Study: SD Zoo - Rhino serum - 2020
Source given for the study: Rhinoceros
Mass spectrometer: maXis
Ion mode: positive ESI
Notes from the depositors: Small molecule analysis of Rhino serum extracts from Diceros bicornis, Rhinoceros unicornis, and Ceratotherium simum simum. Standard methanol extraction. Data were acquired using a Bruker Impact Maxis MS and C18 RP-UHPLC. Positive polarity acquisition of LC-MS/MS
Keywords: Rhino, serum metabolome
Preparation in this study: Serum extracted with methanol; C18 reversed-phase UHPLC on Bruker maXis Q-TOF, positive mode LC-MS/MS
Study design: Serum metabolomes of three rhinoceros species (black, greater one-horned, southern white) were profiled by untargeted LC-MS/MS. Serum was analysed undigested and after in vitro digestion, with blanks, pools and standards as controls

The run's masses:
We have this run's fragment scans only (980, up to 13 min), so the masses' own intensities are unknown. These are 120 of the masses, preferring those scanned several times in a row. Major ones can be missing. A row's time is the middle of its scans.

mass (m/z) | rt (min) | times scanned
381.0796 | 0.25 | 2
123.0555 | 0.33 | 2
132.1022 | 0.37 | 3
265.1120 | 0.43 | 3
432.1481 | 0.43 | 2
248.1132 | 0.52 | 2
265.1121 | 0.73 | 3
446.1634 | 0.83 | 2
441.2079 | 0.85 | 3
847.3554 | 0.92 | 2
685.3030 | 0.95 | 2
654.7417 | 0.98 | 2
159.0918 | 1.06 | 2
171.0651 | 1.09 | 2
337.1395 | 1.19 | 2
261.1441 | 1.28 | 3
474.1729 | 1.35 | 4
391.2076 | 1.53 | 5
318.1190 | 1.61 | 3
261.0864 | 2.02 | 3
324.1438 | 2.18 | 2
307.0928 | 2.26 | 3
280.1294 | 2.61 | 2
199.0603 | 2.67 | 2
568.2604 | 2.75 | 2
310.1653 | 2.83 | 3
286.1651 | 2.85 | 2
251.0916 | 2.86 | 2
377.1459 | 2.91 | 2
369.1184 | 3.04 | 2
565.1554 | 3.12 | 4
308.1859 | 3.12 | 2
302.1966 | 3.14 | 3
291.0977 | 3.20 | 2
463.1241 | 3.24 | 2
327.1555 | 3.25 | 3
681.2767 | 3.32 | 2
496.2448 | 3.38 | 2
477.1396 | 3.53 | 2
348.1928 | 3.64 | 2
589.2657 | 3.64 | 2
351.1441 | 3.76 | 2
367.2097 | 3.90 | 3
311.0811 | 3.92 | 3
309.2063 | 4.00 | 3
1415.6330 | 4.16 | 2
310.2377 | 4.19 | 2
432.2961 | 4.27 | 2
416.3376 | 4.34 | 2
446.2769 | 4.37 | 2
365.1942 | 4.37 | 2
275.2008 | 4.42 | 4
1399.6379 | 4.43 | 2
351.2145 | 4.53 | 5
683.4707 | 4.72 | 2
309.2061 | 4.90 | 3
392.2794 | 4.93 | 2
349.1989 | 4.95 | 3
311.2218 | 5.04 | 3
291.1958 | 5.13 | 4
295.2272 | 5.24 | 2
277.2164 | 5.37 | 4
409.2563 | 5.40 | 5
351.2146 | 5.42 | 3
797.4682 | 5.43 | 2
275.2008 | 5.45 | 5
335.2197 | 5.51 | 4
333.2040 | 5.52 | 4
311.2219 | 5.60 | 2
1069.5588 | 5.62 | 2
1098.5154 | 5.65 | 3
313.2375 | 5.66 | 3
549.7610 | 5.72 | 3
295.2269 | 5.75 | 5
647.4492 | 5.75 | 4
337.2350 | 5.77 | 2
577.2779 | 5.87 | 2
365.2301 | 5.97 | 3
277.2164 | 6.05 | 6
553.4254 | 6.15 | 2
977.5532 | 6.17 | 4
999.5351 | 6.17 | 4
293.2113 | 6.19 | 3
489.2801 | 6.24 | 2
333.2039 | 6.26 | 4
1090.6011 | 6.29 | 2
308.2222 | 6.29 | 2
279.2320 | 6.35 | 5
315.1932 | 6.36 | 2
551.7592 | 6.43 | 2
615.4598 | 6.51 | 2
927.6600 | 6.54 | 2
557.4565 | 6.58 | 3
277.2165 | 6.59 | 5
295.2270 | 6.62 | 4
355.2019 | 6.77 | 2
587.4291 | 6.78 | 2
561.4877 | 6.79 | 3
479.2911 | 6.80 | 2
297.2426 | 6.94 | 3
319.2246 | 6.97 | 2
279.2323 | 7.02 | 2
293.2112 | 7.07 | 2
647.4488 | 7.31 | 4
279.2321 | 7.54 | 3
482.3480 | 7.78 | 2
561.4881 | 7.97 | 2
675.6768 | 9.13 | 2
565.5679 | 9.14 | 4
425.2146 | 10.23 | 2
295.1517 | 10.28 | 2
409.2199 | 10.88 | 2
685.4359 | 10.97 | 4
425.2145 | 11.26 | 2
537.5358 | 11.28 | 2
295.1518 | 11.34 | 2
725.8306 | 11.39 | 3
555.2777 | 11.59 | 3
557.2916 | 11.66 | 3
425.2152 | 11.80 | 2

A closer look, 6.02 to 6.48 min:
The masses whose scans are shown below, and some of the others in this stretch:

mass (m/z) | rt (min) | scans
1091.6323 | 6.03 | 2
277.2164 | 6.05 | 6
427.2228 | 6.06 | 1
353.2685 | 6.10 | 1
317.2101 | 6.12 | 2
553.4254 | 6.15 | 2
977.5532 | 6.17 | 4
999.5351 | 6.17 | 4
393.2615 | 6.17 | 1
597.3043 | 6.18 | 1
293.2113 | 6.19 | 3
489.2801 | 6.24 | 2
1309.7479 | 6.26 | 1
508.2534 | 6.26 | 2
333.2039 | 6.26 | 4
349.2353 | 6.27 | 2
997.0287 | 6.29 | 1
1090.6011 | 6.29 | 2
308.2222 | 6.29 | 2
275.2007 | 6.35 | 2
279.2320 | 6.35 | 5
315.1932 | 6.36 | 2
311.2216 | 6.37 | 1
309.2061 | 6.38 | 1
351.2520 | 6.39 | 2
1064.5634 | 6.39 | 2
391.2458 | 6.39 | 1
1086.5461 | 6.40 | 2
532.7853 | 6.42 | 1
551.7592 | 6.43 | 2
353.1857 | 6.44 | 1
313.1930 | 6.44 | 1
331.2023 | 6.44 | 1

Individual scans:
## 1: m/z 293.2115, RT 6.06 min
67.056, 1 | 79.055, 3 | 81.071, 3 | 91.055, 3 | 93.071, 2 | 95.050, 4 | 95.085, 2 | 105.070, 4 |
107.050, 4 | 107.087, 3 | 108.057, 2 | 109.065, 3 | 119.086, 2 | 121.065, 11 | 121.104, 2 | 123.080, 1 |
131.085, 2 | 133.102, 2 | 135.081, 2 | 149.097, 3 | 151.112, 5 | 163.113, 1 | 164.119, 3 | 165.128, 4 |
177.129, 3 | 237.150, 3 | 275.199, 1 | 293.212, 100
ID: The ion is C18H29O3+. (p = 1.00).
Peaks: 293.212: precursor; 237.150: C14H21O3+ (C4H8 lost); 177.129: C12H17O+; 165.128: C11H17O+; 164.119: C11H16O+•; 151.112: C10H15O+; 149.097: C10H13O+; 135.081: C9H11O+; 133.102: C10H13+; 131.085: C10H11+; 123.080: C8H11O+; 121.065: C8H9O+; 119.086: C9H11+; 109.065: C7H9O+; 108.057: C7H8O+•; 107.050: C7H7O+; 105.070: C8H9+; 95.085: C7H11+; 95.050: C6H7O+; 93.071: C7H9+; 91.055: C7H7+; 79.055: C6H7+

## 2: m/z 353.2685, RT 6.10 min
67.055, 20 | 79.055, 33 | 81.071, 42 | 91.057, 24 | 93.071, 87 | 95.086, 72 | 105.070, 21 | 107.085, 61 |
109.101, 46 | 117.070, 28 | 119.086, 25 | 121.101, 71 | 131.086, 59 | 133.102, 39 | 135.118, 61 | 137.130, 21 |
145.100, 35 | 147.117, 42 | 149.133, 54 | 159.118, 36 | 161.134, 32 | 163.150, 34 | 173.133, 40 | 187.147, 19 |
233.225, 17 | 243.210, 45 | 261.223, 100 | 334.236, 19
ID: The ion is C21H37O4+. (p = 1.00). Class: Fatty Acyls.
Peaks: 261.223: C18H29O+ (C3H8O3 lost); 173.133: C13H17+; 163.150: C12H19+; 161.134: C12H17+; 159.118: C12H15+; 149.133: C11H17+; 147.117: C11H15+; 135.118: C10H15+; 133.102: C10H13+; 131.086: C10H11+; 121.101: C9H13+; 119.086: C9H11+; 117.070: C9H9+; 109.101: C8H13+; 107.085: C8H11+; 105.070: C8H9+; 95.086: C7H11+; 93.071: C7H9+; 79.055: C6H7+; 67.055: C5H7+

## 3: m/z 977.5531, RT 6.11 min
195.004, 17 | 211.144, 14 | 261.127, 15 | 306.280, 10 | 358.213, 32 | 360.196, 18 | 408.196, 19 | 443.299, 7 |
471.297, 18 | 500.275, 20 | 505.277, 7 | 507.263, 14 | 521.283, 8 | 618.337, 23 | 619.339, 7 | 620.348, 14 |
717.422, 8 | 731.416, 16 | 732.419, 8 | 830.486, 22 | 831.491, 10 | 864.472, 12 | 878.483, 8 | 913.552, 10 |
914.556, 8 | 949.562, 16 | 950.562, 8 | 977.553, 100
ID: The ion is C51H77N8O9S+. (p = 0.96). Class: Carboxylic acids and derivatives.
Peaks: 977.553: precursor; 949.562: C50H77N8O8S+ (CO lost); 914.556: C51H74N6O9+•; 864.472: C45H66N7O8S+; 618.337: C36H48N3O4S+; 306.280: C20H36NO+; 211.144: C11H19N2O2+

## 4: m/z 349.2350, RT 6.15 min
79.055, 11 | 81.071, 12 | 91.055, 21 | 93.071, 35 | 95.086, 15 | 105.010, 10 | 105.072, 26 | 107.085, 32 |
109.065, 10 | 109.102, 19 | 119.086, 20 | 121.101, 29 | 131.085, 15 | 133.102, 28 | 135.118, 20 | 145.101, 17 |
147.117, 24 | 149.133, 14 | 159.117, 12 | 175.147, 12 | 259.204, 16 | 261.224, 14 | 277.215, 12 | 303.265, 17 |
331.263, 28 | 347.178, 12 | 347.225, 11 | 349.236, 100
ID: Small ions: 149.133 C11H17+, 135.118 C10H15+, 133.102 C10H13+, 121.101 C9H13+, 119.086 C9H11+, 109.102 C8H13+, 109.065 C7H9O+, 95.086 C7H11+.

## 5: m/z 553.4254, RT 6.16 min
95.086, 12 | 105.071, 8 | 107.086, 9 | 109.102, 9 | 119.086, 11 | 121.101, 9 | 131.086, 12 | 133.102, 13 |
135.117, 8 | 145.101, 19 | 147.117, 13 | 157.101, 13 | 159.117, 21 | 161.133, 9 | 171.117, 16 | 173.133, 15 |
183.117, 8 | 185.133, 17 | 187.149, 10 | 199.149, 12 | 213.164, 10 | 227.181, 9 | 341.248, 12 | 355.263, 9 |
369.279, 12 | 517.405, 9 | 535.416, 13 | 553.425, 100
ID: Tentative composition C36H57O4+. (p = 0.69).
Peaks: 553.425: precursor; 535.416: C36H55O3+ (H2O lost); 517.405: C36H53O2+ (2 H2O lost); 369.279: C25H37O2+; 341.248: C23H33O2+; 227.181: C17H23+; 213.164: C16H21+; 199.149: C15H19+; 187.149: C14H19+; 185.133: C14H17+; 183.117: C14H15+; 173.133: C13H17+; 171.117: C13H15+; 161.133: C12H17+; 159.117: C12H15+; 157.101: C12H13+; 147.117: C11H15+; 145.101: C11H13+; 135.117: C10H15+; 133.102: C10H13+; 131.086: C10H11+; 121.101: C9H13+; 119.086: C9H11+; 109.102: C8H13+; 107.086: C8H11+; 105.071: C8H9+; 95.086: C7H11+

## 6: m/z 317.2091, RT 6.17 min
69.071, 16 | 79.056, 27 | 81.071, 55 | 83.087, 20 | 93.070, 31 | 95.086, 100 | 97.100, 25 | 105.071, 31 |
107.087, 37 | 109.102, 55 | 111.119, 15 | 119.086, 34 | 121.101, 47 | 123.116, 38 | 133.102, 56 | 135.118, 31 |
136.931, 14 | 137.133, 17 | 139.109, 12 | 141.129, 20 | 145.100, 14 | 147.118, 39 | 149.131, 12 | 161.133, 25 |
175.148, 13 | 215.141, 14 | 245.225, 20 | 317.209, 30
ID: Tentative composition C18H30NaO3+. This ion alone may not settle the call. (p = 0.81).
Peaks: 317.209: precursor; 215.141: C13H20NaO+; 175.148: C13H19+; 161.133: C12H17+; 147.118: C11H15+; 141.129: C9H17O+; 139.109: C7H16NaO+; 137.133: C10H17+; 135.118: C10H15+; 133.102: C10H13+; 123.116: C9H15+; 121.101: C9H13+; 119.086: C9H11+; 109.102: C8H13+; 107.087: C8H11+; 105.071: C8H9+; 95.086: C7H11+; 93.070: C7H9+; 69.071: C5H9+

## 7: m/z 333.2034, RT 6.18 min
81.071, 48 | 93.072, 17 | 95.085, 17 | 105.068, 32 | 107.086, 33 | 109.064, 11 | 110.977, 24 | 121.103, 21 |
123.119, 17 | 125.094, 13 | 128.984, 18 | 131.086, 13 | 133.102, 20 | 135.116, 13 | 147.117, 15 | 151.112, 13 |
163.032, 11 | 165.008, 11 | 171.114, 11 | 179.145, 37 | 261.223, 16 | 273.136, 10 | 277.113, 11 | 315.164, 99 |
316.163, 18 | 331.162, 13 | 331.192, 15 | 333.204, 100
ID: Tentative composition C18H30NaO4+. This ion alone may not settle the call.

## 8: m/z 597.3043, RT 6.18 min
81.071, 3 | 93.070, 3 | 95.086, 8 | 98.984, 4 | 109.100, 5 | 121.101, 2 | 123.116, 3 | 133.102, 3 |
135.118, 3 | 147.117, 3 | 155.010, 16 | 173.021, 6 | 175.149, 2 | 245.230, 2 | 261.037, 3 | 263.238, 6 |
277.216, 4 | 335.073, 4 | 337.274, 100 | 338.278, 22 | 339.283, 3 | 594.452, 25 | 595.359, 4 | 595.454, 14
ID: Tentatively the lipid LPI 18:2 (C27H49O12P, [M+H]+). (p = 0.65).
Peaks: 337.274: C21H37O3+; 277.216: C18H29O2+; 263.238: C18H31O+; 173.021: C3H10O6P+; 155.010: C3H8O5P+; 98.984: H4O4P+; 95.086: C7H11+

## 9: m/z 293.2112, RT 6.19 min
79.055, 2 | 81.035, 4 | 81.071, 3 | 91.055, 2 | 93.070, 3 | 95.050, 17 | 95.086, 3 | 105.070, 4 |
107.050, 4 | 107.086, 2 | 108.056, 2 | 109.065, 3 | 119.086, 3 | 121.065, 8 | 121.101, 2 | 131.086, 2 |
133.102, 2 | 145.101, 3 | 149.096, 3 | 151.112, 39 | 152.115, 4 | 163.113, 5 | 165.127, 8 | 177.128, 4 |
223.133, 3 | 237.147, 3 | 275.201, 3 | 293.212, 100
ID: The ion is C18H29O3+. (p = 1.00).
Peaks: 293.212: precursor; 275.201: C18H27O2+ (H2O lost); 223.133: C13H19O3+ (C5H10 lost); 177.128: C12H17O+; 165.127: C11H17O+; 163.113: C11H15O+; 151.112: C10H15O+; 149.096: C10H13O+; 145.101: C11H13+; 133.102: C10H13+; 131.086: C10H11+; 121.101: C9H13+; 121.065: C8H9O+; 119.086: C9H11+; 109.065: C7H9O+; 107.086: C8H11+; 107.050: C7H7O+; 105.070: C8H9+; 95.086: C7H11+; 95.050: C6H7O+; 93.070: C7H9+; 91.055: C7H7+; 81.071: C6H9+; 81.035: C5H5O+; 79.055: C6H7+

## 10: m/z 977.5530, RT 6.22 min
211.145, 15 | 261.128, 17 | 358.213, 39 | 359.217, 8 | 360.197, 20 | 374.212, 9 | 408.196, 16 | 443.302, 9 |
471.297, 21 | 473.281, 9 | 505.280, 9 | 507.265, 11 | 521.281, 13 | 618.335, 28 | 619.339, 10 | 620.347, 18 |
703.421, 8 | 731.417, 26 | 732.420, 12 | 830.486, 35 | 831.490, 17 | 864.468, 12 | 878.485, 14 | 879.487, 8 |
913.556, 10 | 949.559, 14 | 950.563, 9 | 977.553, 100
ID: [M+H]+ of C51H76N8O9S; a weak lead is Cyclolinopeptide E, CCC(C)C1NC(=O)C(Cc2ccccc2)NC(=O)C(C(C)CC)NC(=O)C2CCCN2C(=O)C(Cc2ccccc2)NC(=O)C(C(C)C)NC(=O)C(C(C)CC)NC(=O)C(CC[S+](C)[O-])NC1=O or something close to it. (p = 0.52). Class: Carboxylic acids and derivatives.
Peaks: 977.553: precursor; 949.559: C50H77N8O8S+ (CO lost); 913.556: C50H73N8O8+ (CH4OS lost); 879.487: C50H67N6O6S+; 878.485: C46H68N7O8S+ (C5H9NO lost)

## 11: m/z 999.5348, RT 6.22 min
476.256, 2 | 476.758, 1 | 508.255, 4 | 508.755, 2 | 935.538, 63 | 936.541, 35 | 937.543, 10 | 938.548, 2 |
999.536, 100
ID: Comes out with scan 10, and the two masses fit one molecule, C51H76N8O9S, as [M+H]+ there and [M+Na]+ here. That would make the ion C51H76N8NaO9S+.
Chance of each structure for C51H76N8O9S [M+Na]+: CCC(C)C1N=C(O)C(Cc2ccccc2)N=C(O)C(CC(C)C)N=C(O)C2CCCN2C(=O)C(Cc2ccccc2)N=C(O)C(C(C)C)N=C(O)C(CC(C)C)N=C(O)C(CC[S+](C)[O-])N=C1O (0.43); Cyclolinopeptide E, CCC(C)C1NC(=O)C(Cc2ccccc2)NC(=O)C(C(C)CC)NC(=O)C2CCCN2C(=O)C(Cc2ccccc2)NC(=O)C(C(C)C)NC(=O)C(C(C)CC)NC(=O)C(CC[S+](C)[O-])NC1=O (0.10); other (0.47)
Peaks: 999.536: precursor; 935.538: C50H72N8NaO8+ (CH4OS lost)

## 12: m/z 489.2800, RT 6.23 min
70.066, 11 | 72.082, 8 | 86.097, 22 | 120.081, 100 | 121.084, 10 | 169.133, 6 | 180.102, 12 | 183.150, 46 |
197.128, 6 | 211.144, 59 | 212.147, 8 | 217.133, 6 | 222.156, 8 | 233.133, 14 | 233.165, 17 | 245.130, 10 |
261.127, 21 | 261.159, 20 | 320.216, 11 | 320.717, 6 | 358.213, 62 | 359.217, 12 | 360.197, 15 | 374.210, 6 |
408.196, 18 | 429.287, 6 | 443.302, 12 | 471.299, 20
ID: Small ions: 120.081 C8H10N+, 86.097 C5H12N+, 70.066 C4H8N+.

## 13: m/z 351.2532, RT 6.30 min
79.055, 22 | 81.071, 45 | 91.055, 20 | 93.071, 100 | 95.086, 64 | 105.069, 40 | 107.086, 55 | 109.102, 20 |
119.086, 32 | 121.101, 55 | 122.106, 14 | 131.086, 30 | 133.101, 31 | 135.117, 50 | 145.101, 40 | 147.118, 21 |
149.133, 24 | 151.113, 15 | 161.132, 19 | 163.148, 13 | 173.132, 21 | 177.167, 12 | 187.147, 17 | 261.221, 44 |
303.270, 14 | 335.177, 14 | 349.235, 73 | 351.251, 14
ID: C21H35O4+; most likely C21H34O4 as [M+H]+. No structure assigned. (p = 0.91).
Peaks: 351.251: precursor; 173.132: C13H17+; 163.148: C12H19+; 161.132: C12H17+; 151.113: C10H15O+; 149.133: C11H17+; 147.118: C11H15+; 145.101: C11H13+; 135.117: C10H15+; 133.101: C10H13+; 131.086: C10H11+; 121.101: C9H13+; 119.086: C9H11+; 109.102: C8H13+; 107.086: C8H11+; 95.086: C7H11+; 93.071: C7H9+; 91.055: C7H7+; 81.071: C6H9+

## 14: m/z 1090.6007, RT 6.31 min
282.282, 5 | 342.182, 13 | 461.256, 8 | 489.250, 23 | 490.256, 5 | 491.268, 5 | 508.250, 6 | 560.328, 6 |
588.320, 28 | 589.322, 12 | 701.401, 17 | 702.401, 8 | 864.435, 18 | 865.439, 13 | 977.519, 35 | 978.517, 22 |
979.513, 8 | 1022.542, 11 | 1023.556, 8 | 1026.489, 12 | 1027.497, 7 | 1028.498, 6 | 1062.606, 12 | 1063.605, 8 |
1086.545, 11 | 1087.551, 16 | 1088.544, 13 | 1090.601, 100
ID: [M+H]+ of C56H83N9O11S; a weak lead is CCC(C)C1NC(=O)C(C(C)C)NC(=O)C(Cc2ccccc2)NC(=O)C(Cc2ccccc2)NC(=O)C2CCCN2C(=O)C2CCCN2C(=O)C(C(C)CC)NC(=O)C(CC(C)C)NC(=O)C(CCS(C)(=O)=O)NC1=O or something close to it. (p = 0.52). Class: Carboxylic acids and derivatives.
Chance of each structure for C56H83N9O11S [M+H]+: CCC(C)C1NC(=O)C(C(C)C)NC(=O)C(Cc2ccccc2)NC(=O)C(Cc2ccccc2)NC(=O)C2CCCN2C(=O)C2CCCN2C(=O)C(C(C)CC)NC(=O)C(CC(C)C)NC(=O)C(CCS(C)(=O)=O)NC1=O (0.43); other (0.57)
Peaks: 1090.601: precursor; 1062.606: C55H84N9O10S+ (CO lost); 1022.542: C51H76N9O11S+ (C5H8 lost); 979.513: C53H71N8O8S+; 977.519: C50H73N8O10S+

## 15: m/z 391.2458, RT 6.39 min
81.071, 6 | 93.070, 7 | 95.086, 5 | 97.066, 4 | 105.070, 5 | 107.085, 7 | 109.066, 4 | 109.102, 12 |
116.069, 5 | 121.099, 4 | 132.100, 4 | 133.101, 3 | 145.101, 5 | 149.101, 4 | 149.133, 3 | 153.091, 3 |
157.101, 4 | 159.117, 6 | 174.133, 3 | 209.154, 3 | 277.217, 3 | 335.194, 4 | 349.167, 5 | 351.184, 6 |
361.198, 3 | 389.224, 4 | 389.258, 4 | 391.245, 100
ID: Tentative composition C21H36NaO5+. (p = 0.79).
Peaks: 391.245: precursor; 277.217: C18H29O2+; 209.154: C13H21O2+; 159.117: C12H15+; 157.101: C12H13+; 153.091: C9H13O2+; 149.133: C11H17+; 145.101: C11H13+; 133.101: C10H13+; 109.102: C8H13+; 109.066: C7H9O+; 107.085: C8H11+; 105.070: C8H9+; 95.086: C7H11+; 93.070: C7H9+

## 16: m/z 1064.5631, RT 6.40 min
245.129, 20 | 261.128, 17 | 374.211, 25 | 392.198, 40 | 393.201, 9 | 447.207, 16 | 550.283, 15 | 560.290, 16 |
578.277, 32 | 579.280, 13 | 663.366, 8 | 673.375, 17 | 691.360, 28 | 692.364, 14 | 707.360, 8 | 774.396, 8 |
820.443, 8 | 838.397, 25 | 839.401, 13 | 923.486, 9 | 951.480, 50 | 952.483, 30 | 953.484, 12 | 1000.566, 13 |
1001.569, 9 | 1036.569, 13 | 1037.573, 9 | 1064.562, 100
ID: [M+H]+ of C57H77N9O9S; a weak lead is Cyclolinopeptide D, CCC(C)C1NC(=O)C(Cc2c[nH]c3ccccc23)NC(=O)C(Cc2ccccc2)NC(=O)C(Cc2ccccc2)NC(=O)C2CCCN2C(=O)C(C(C)CC)NC(=O)C(C(C)CC)NC(=O)C(CC[S+](C)[O-])NC1=O or something close to it. (p = 0.52). Class: Carboxylic acids and derivatives.
Chance of each structure for C57H77N9O9S [M+H]+: Cyclolinopeptide D, CCC(C)C1NC(=O)C(Cc2c[nH]c3ccccc23)NC(=O)C(Cc2ccccc2)NC(=O)C(Cc2ccccc2)NC(=O)C2CCCN2C(=O)C(C(C)CC)NC(=O)C(C(C)CC)NC(=O)C(CC[S+](C)[O-])NC1=O (0.19); CCC(C)C1NC(=O)C(Cc2c[nH]c3ccccc23)NC(=O)C(Cc2ccccc2)NC(=O)C(Cc2ccccc2)NC(=O)C2CCCN2C(=O)C(CC(C)C)NC(=O)C(CC(C)C)NC(=O)C(CC[S+](C)[O-])NC1=O (0.15); other (0.66)
Peaks: 1064.562: precursor; 1036.569: C56H78N9O8S+ (CO lost); 1000.566: C56H74N9O8+ (CH4OS lost); 952.483: C55H66N7O6S+; 951.480: C51H67N8O8S+; 245.129: C14H17N2O2+

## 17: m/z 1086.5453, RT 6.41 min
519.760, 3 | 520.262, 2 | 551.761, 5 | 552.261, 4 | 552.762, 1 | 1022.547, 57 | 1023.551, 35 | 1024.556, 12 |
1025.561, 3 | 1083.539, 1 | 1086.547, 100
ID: Comes out with scan 16, and together they fit one molecule, C57H77N9O9S, as [M+H]+ there and [M+Na]+ here. Going by this scan only: [M+Na]+ of C57H77N9O9S; a weak lead is CCC(C)C1NC(=O)C(Cc2c[nH]c3ccccc23)NC(=O)C(Cc2ccccc2)NC(=O)C(Cc2ccccc2)NC(=O)C2CCCN2C(=O)C(CC(C)C)NC(=O)C(CC(C)C)NC(=O)C(CC[S+](C)[O-])NC1=O or something close to it. (p = 0.52). Class: Carboxylic acids and derivatives.
Chance of each structure for C57H77N9O9S [M+Na]+: CCC(C)C1NC(=O)C(Cc2c[nH]c3ccccc23)NC(=O)C(Cc2ccccc2)NC(=O)C(Cc2ccccc2)NC(=O)C2CCCN2C(=O)C(CC(C)C)NC(=O)C(CC(C)C)NC(=O)C(CC[S+](C)[O-])NC1=O (0.17); Cyclolinopeptide D, CCC(C)C1NC(=O)C(Cc2c[nH]c3ccccc23)NC(=O)C(Cc2ccccc2)NC(=O)C(Cc2ccccc2)NC(=O)C2CCCN2C(=O)C(C(C)CC)NC(=O)C(C(C)CC)NC(=O)C(CC[S+](C)[O-])NC1=O (0.05); other (0.78)
Peaks: 1086.547: precursor; 1022.547: C56H76N7O9S+ (CHN2Na lost)

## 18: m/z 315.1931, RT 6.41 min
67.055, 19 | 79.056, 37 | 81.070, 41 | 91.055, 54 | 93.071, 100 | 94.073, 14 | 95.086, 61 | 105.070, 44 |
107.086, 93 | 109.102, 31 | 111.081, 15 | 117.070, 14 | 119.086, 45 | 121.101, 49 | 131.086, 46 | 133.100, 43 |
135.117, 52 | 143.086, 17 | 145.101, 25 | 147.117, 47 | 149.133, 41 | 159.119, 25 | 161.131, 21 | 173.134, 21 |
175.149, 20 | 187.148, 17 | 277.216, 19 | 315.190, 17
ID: C18H28NaO3+; most likely C18H28O3 as [M+Na]+. No structure assigned. (p = 0.76).
Peaks: 315.190: precursor; 187.148: C14H19+; 175.149: C13H19+; 173.134: C13H17+; 149.133: C11H17+; 147.117: C11H15+; 145.101: C11H13+; 143.086: C11H11+; 135.117: C10H15+; 131.086: C10H11+; 121.101: C9H13+; 119.086: C9H11+; 117.070: C9H9+; 111.081: C7H11O+; 109.102: C8H13+; 107.086: C8H11+; 105.070: C8H9+; 95.086: C7H11+; 93.071: C7H9+; 91.055: C7H7+; 81.070: C6H9+; 67.055: C5H7+

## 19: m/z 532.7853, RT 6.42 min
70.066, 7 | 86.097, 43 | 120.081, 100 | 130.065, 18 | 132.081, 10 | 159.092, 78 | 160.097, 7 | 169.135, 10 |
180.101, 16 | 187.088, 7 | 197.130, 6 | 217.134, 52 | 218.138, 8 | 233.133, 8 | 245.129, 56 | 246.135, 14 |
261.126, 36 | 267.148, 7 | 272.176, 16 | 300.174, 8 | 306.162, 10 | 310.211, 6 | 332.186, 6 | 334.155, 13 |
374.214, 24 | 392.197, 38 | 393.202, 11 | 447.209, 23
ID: Small ions: 159.092 C10H11N2+, 132.081 C9H10N+, 130.065 C9H8N+, 120.081 C8H10N+, 86.097 C5H12N+.

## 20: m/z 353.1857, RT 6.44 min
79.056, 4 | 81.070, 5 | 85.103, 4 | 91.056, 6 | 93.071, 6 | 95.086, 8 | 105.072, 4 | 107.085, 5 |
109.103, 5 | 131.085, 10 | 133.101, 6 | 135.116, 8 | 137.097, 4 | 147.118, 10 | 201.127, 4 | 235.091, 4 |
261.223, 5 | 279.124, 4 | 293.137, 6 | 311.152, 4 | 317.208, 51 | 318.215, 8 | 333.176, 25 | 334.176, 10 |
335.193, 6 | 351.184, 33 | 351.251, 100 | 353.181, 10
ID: Small ions: 147.118 C11H15+, 95.086 C7H11+, 81.070 C6H9+.

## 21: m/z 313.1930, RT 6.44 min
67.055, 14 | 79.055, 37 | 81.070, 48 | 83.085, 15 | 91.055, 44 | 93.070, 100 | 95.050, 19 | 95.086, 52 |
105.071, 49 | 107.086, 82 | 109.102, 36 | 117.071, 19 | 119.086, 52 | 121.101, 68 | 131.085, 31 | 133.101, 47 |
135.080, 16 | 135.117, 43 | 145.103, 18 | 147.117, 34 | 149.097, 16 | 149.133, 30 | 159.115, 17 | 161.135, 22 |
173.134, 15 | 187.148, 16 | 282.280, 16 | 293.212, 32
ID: Small ions: 149.133 C11H17+, 149.097 C10H13O+, 135.117 C10H15+, 133.101 C10H13+, 121.101 C9H13+, 119.086 C9H11+, 107.086 C8H11+, 95.086 C7H11+, 93.070 C7H9+, 81.070 C6H9+. Ranked ion formulas (unconfirmed): C17H30O3P+, score 0.10.

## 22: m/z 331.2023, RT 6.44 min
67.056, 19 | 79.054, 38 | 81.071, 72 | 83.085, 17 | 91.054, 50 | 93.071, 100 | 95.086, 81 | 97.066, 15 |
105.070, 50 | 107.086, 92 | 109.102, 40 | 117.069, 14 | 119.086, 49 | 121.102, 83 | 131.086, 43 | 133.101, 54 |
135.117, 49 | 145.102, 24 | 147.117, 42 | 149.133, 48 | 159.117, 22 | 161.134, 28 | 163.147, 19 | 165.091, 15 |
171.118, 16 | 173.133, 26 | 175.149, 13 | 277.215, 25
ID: C19H32KO2+ fits the precursor's mass; [M+K]+ of C19H32O2. Structure not assigned.
Peaks: 175.149: C13H19+; 173.133: C13H17+; 171.118: C13H15+; 165.091: C10H13O2+; 161.134: C12H17+; 159.117: C12H15+; 149.133: C11H17+; 147.117: C11H15+; 145.102: C11H13+; 135.117: C10H15+; 133.101: C10H13+; 131.086: C10H11+; 121.102: C9H13+; 119.086: C9H11+; 117.069: C9H9+; 109.102: C8H13+; 107.086: C8H11+; 105.070: C8H9+; 97.066: C6H9O+; 95.086: C7H11+; 93.071: C7H9+; 91.054: C7H7+; 83.085: C6H11+; 81.071: C6H9+; 79.054: C6H7+

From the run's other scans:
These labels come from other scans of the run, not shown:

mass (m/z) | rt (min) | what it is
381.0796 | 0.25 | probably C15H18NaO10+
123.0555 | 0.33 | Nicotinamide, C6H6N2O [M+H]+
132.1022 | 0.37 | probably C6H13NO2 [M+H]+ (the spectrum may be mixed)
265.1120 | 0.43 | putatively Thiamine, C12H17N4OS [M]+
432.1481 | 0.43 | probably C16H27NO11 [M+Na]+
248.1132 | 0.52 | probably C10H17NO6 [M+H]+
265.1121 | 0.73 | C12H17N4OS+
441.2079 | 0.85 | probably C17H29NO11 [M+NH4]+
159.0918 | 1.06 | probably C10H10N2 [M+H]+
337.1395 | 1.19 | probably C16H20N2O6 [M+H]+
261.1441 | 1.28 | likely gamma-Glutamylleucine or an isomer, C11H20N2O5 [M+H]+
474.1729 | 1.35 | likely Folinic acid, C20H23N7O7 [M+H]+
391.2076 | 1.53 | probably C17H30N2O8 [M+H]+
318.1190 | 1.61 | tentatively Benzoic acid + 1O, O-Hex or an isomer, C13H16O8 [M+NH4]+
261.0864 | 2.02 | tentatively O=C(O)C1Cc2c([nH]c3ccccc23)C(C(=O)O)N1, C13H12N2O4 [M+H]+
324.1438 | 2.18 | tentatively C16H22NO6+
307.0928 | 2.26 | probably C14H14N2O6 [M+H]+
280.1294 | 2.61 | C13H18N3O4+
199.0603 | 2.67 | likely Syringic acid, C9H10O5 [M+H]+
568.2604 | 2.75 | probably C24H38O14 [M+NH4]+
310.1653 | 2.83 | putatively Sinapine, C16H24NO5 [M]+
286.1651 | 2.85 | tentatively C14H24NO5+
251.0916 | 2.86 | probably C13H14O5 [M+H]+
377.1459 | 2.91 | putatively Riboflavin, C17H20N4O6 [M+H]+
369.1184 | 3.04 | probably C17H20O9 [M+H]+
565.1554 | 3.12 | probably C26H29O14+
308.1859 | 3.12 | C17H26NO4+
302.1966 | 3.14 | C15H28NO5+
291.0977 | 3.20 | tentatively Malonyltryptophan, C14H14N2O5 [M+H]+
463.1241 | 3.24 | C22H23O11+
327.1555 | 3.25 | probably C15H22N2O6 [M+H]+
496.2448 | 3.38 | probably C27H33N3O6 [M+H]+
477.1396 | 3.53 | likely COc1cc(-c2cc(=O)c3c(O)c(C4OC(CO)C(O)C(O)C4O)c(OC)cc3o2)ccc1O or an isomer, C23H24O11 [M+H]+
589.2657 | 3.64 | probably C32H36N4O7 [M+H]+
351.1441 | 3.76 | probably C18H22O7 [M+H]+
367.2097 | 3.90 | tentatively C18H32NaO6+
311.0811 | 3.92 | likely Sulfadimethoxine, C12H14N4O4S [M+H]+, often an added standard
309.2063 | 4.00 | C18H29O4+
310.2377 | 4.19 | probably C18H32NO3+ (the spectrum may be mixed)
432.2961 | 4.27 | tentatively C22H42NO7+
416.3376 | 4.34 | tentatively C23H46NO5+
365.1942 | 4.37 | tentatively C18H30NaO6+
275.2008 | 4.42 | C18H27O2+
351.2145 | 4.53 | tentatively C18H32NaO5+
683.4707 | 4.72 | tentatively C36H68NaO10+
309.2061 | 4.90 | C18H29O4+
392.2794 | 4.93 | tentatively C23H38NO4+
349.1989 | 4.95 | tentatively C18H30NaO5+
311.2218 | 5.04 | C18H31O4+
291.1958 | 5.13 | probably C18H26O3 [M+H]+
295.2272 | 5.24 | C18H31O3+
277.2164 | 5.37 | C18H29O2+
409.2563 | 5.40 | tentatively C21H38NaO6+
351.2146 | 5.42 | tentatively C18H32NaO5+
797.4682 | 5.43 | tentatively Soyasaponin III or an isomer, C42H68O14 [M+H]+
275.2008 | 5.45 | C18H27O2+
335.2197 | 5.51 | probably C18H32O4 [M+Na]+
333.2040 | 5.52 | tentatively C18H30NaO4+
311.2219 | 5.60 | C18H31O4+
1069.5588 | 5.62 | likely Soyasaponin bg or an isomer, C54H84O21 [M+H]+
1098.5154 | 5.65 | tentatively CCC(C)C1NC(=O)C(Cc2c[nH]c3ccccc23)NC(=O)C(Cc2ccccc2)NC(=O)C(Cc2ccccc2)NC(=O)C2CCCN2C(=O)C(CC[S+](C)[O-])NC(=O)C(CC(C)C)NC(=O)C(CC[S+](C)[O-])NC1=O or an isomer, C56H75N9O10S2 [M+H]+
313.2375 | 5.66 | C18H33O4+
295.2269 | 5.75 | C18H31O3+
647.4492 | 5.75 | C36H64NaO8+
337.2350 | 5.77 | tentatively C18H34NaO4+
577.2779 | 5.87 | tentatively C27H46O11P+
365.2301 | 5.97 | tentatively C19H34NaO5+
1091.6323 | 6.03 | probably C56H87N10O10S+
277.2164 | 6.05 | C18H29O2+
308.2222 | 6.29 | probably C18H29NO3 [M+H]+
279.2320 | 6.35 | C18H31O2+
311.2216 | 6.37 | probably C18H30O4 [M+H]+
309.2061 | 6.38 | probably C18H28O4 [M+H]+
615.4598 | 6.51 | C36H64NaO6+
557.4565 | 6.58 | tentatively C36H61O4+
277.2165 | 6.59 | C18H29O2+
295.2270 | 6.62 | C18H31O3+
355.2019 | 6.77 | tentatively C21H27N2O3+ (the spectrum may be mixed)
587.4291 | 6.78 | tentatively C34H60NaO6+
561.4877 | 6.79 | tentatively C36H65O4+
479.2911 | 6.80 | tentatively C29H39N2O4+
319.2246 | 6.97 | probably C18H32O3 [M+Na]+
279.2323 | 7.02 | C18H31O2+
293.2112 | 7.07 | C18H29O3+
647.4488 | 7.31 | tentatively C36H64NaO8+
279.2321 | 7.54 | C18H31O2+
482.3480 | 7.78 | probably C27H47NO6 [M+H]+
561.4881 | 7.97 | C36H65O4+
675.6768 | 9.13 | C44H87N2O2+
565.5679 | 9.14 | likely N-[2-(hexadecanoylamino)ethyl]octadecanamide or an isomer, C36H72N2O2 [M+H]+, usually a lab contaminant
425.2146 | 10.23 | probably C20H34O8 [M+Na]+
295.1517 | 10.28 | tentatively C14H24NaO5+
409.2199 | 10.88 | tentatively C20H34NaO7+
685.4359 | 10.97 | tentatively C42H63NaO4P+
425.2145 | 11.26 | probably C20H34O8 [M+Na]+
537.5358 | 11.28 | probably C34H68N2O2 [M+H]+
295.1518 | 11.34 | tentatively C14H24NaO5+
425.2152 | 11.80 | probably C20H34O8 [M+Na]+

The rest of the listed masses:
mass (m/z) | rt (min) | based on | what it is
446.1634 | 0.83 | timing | probably [M+Na]+ of the molecule that gives 441.2079 (C17H29NO11)
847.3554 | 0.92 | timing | probably [2M+H]+ of the molecule that gives 441.2079 (C17H29NO11)
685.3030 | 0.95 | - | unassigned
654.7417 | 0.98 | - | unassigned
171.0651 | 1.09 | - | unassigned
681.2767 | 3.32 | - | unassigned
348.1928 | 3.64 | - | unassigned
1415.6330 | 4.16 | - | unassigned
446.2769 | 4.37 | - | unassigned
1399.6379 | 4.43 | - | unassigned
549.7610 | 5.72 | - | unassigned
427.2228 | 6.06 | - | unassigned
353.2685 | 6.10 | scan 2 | C21H37O4+
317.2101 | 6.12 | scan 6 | tentatively C18H30NaO3+
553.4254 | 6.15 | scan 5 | tentatively C36H57O4+
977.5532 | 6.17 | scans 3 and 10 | tentatively Cyclolinopeptide E or an isomer, C51H76N8O9S [M+H]+
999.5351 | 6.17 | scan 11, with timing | probably [M+Na]+ of the molecule that gives 977.5532 (tentatively Cyclolinopeptide E or an isomer)
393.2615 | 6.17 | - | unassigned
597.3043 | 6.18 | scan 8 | tentatively LPI 18:2, C27H49O12P [M+H]+
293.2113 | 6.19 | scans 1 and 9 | C18H29O3+
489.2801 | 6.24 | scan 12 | unassigned
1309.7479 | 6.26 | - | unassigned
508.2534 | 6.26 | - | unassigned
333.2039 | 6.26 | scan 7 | tentatively C18H30NaO4+
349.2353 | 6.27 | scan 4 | unassigned
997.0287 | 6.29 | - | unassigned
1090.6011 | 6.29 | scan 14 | tentatively CCC(C)C1NC(=O)C(C(C)C)NC(=O)C(Cc2ccccc2)NC(=O)C(Cc2ccccc2)NC(=O)C2CCCN2C(=O)C2CCCN2C(=O)C(C(C)CC)NC(=O)C(CC(C)C)NC(=O)C(CCS(C)(=O)=O)NC1=O or an isomer, C56H83N9O11S [M+H]+
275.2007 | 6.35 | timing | probably [M+H-H2O]+ of the molecule that gives 315.1932 (C18H28O3)
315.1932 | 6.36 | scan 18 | probably C18H28O3 [M+Na]+
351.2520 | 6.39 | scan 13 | probably C21H34O4 [M+H]+
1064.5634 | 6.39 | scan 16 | tentatively Cyclolinopeptide D or an isomer, C57H77N9O9S [M+H]+
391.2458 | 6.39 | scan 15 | tentatively C21H36NaO5+
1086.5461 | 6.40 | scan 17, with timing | tentatively CCC(C)C1NC(=O)C(Cc2c[nH]c3ccccc23)NC(=O)C(Cc2ccccc2)NC(=O)C(Cc2ccccc2)NC(=O)C2CCCN2C(=O)C(CC(C)C)NC(=O)C(CC(C)C)NC(=O)C(CC[S+](C)[O-])NC1=O or an isomer, C57H77N9O9S [M+Na]+, though it may just be [M+Na]+ of the molecule that gives 1064.5634 (tentatively Cyclolinopeptide D or an isomer)
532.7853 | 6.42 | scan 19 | unassigned
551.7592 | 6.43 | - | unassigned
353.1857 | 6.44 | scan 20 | unassigned
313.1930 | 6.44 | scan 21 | unassigned
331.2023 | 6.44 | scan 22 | probably C19H32O2 [M+K]+
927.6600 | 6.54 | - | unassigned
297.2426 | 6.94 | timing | probably [M+H]+ of the molecule that gives 319.2246 (C18H32O3)
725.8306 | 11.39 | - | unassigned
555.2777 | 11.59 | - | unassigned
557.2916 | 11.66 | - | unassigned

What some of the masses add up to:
- At 0.85 min, 3 masses probably come from one molecule, C17H29NO11: 441.2079 [M+NH4]+, 446.1634 [M+Na]+ and 847.3554 [2M+H]+.
- At 6.17 min, 2 masses probably come from one molecule, tentatively Cyclolinopeptide E or an isomer (C51H76N8O9S): 977.5532 [M+H]+ and 999.5351 [M+Na]+.
- At 6.36 min, 2 masses probably come from one molecule, C18H28O3: 315.1932 [M+Na]+ and 275.2007 [M+H-H2O]+.
- At 6.97 min, 2 masses probably come from one molecule, C18H32O3: 319.2246 [M+Na]+ and 297.2426 [M+H]+.